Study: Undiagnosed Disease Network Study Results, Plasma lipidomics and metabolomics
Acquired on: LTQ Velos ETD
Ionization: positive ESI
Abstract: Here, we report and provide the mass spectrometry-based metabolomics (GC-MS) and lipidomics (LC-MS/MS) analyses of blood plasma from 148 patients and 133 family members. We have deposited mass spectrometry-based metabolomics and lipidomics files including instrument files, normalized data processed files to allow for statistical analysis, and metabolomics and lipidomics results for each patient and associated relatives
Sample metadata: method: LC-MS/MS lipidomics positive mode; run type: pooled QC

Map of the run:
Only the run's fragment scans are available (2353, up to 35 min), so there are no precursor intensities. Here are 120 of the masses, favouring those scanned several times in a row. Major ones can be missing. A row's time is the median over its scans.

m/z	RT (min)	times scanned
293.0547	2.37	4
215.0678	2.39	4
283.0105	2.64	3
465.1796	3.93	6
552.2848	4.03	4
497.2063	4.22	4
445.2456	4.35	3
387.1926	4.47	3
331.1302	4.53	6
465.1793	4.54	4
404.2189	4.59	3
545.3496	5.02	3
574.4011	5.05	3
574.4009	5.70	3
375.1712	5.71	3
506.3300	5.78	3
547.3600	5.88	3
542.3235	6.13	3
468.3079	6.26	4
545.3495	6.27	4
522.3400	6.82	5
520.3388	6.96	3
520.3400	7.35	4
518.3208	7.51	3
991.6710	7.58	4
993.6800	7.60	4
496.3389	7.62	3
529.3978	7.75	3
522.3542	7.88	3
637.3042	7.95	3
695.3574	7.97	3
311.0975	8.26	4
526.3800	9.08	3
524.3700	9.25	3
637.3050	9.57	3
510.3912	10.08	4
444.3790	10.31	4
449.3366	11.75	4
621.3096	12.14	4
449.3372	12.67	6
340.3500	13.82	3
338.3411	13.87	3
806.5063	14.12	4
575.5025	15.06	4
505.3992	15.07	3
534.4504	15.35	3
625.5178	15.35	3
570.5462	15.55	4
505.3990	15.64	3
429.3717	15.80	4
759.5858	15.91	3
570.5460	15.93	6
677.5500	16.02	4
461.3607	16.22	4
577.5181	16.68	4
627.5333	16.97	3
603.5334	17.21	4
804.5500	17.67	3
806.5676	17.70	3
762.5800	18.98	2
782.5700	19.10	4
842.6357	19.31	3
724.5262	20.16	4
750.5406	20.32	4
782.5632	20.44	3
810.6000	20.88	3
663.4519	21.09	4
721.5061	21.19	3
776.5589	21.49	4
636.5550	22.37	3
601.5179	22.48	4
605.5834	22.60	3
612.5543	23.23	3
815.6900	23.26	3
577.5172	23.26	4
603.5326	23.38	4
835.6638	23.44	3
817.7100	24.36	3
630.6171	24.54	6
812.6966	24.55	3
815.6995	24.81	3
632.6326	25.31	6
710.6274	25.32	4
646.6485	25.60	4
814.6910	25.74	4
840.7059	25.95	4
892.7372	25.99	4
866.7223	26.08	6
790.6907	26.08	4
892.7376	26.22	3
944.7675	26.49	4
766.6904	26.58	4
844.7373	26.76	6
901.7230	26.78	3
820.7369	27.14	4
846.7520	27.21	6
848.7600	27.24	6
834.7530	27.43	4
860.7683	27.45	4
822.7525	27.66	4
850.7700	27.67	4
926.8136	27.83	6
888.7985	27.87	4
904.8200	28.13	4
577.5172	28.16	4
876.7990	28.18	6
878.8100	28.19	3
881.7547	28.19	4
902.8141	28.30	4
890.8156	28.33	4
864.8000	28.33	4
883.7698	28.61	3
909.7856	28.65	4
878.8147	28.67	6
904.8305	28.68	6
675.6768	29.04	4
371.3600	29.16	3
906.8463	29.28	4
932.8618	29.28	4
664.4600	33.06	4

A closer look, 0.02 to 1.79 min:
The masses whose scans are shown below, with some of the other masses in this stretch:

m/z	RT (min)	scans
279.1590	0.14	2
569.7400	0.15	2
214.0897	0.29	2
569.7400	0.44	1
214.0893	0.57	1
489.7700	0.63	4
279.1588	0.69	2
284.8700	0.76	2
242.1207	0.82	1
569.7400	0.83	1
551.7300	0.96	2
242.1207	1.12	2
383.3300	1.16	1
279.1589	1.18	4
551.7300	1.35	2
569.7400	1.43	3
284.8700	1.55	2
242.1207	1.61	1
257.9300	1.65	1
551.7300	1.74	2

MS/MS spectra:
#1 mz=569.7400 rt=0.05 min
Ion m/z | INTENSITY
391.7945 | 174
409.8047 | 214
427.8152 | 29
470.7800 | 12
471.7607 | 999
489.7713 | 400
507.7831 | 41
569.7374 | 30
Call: Likely inorganic or metal-containing ion.

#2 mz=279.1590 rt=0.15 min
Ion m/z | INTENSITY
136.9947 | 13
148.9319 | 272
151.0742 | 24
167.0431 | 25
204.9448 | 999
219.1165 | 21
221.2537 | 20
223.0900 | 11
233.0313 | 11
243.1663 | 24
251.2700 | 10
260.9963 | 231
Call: Tentative composition C16H23O4+. This scan alone may not settle the call. Much of the strong signal is not assigned to this ion.

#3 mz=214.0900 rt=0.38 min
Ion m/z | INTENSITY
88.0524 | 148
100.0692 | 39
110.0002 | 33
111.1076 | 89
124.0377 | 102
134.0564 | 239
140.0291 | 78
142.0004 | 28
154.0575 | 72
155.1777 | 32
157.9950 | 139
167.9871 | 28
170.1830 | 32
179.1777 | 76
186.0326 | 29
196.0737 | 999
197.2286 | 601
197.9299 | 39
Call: Tentative composition C10H16NO2S+. This scan alone may not settle the call. Much of the strong signal is not assigned to this ion.

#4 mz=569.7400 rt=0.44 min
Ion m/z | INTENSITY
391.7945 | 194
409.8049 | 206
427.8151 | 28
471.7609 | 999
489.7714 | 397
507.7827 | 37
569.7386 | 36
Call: Likely inorganic or metal-containing ion.

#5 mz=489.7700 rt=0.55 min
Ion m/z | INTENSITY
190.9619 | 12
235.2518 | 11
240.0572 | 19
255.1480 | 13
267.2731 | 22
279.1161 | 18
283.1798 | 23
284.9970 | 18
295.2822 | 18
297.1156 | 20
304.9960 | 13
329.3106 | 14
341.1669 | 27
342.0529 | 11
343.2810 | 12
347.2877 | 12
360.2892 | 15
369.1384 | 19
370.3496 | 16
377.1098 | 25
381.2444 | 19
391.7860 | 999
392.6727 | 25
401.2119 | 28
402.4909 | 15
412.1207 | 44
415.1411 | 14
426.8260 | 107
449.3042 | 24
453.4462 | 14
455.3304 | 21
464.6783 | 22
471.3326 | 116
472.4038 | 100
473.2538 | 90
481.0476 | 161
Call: Likely inorganic or metal-containing ion. This scan alone may not settle the call.

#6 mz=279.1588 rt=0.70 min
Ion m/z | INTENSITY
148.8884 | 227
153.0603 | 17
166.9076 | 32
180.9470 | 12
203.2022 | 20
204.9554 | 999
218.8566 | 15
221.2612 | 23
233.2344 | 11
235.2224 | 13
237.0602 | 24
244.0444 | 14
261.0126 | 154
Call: Tentative composition C16H23O4+. This scan alone may not settle the call. Much of the strong signal is not assigned to this ion.

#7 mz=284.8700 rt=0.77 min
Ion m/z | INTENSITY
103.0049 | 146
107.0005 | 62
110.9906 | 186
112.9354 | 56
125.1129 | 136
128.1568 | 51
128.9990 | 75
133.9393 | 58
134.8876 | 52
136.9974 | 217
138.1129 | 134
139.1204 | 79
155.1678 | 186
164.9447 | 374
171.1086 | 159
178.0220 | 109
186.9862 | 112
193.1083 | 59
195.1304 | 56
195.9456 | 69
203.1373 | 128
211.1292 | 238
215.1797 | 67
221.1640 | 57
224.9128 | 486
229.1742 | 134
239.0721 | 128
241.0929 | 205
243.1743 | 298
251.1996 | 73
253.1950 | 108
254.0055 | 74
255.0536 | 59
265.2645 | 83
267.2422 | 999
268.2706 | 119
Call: Likely inorganic or metal-containing ion. This scan alone may not settle the call.

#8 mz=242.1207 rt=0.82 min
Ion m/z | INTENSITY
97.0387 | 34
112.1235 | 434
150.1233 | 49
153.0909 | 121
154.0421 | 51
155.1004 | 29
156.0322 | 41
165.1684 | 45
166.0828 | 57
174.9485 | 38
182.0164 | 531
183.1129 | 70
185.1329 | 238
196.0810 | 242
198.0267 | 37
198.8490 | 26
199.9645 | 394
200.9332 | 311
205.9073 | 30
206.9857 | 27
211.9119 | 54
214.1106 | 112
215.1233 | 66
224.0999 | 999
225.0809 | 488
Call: Tentative composition C12H20NO2S+. This scan alone may not settle the call. Much of the strong signal is not assigned to this ion.

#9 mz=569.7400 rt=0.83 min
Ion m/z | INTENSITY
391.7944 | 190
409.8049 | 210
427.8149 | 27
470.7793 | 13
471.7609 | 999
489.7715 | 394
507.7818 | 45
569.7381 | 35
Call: Likely inorganic or metal-containing ion.

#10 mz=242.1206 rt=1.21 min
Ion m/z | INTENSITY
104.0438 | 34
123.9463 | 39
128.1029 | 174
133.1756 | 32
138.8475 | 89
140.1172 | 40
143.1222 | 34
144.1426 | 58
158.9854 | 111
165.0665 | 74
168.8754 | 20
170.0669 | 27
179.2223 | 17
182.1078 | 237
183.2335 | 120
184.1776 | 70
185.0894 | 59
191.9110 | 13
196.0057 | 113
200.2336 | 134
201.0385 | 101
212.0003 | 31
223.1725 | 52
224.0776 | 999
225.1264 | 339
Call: Tentative composition C12H20NO2S+. This scan alone may not settle the call. Much of the strong signal is not assigned to this ion.

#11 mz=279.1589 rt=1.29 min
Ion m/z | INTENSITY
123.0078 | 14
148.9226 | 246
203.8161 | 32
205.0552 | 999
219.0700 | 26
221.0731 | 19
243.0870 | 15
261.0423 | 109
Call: The ion is C16H23O4+. This scan alone may not settle the call. Much of the strong signal is not assigned to this ion.

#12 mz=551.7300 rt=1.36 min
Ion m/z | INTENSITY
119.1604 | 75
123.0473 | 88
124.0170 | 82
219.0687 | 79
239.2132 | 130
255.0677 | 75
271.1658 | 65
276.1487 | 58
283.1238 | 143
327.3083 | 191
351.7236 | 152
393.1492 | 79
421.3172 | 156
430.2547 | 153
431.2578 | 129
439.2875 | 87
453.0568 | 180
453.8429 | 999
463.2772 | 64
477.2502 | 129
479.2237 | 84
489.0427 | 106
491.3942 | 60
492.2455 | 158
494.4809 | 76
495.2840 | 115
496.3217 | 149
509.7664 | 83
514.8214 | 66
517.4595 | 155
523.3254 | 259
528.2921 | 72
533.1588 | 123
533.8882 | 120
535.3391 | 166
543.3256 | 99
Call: Likely inorganic or metal-containing ion. This scan alone may not settle the call.

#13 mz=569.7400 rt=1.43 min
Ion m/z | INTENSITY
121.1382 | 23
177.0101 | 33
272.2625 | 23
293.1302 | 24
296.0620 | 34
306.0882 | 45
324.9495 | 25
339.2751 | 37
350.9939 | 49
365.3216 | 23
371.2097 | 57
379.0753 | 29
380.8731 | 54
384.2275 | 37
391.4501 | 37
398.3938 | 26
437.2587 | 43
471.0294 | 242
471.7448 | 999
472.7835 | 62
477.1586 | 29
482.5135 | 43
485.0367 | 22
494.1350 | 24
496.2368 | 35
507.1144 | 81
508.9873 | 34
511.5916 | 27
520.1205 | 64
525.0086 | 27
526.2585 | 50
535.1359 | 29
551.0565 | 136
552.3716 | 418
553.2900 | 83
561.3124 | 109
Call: Likely inorganic or metal-containing ion. This scan alone may not settle the call.

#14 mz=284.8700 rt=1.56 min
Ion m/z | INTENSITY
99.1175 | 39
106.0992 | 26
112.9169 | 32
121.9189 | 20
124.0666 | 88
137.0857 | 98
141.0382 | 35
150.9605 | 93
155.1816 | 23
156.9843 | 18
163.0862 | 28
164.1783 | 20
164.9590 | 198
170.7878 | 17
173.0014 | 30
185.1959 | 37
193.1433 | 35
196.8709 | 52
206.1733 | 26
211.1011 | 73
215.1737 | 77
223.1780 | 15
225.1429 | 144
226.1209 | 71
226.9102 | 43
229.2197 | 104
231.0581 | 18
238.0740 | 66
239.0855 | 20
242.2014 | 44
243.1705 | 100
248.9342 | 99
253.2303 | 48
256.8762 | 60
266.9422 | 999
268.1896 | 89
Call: Likely inorganic or metal-containing ion. This scan alone may not settle the call.

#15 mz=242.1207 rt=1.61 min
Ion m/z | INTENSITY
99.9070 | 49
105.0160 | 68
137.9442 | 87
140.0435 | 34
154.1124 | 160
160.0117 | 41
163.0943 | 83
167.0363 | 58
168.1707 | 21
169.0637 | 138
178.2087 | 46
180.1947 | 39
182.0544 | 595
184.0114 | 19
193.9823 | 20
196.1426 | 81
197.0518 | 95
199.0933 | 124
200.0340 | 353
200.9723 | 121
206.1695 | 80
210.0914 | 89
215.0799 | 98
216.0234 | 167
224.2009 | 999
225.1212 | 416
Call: Tentative composition C12H20NO2S+. This scan alone may not settle the call. Much of the strong signal is not assigned to this ion.

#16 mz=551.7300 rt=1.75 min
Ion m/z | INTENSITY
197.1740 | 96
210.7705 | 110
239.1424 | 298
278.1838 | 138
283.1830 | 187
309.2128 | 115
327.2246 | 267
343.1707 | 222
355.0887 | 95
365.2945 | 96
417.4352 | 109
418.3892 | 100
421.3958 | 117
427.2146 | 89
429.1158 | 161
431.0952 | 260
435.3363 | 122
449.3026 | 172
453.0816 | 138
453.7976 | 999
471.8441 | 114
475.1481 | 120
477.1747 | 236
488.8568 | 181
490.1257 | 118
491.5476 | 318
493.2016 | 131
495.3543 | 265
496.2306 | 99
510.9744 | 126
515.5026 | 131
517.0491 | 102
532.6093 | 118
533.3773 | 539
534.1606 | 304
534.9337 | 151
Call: Likely inorganic or metal-containing ion. This scan alone may not settle the call.

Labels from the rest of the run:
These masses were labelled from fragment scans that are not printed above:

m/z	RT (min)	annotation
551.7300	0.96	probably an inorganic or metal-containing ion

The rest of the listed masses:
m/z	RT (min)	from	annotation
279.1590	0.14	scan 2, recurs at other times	tentatively C16H23O4+ (the spectrum may be mixed) (perhaps background, or a peak's tail)
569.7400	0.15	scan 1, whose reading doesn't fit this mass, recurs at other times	unassigned (perhaps background, or a peak's tail)
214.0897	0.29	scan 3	tentatively C10H16NO2S+ (the spectrum may be mixed)
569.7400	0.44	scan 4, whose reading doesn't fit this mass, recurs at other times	unassigned (perhaps background, or a peak's tail)
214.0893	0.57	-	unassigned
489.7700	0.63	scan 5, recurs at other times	probably an inorganic or metal-containing ion (perhaps background, or a peak's tail)
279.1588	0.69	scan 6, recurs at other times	tentatively C16H23O4+ (the spectrum may be mixed) (perhaps background, or a peak's tail)
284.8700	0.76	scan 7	probably an inorganic or metal-containing ion
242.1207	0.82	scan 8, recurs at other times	tentatively C12H20NO2S+ (the spectrum may be mixed) (perhaps background, or a peak's tail)
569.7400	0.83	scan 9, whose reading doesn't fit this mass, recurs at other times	unassigned (perhaps background, or a peak's tail)
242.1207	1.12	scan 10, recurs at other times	tentatively C12H20NO2S+ (the spectrum may be mixed) (perhaps background, or a peak's tail)
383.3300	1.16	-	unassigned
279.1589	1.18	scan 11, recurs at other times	probably C16H23O4+ (the spectrum may be mixed) (perhaps background, or a peak's tail)
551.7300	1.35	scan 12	probably an inorganic or metal-containing ion
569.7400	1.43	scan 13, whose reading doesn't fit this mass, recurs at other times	unassigned (perhaps background, or a peak's tail)
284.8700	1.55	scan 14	probably an inorganic or metal-containing ion
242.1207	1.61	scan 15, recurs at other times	tentatively C12H20NO2S+ (the spectrum may be mixed) (perhaps background, or a peak's tail)
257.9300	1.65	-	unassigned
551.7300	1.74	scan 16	probably an inorganic or metal-containing ion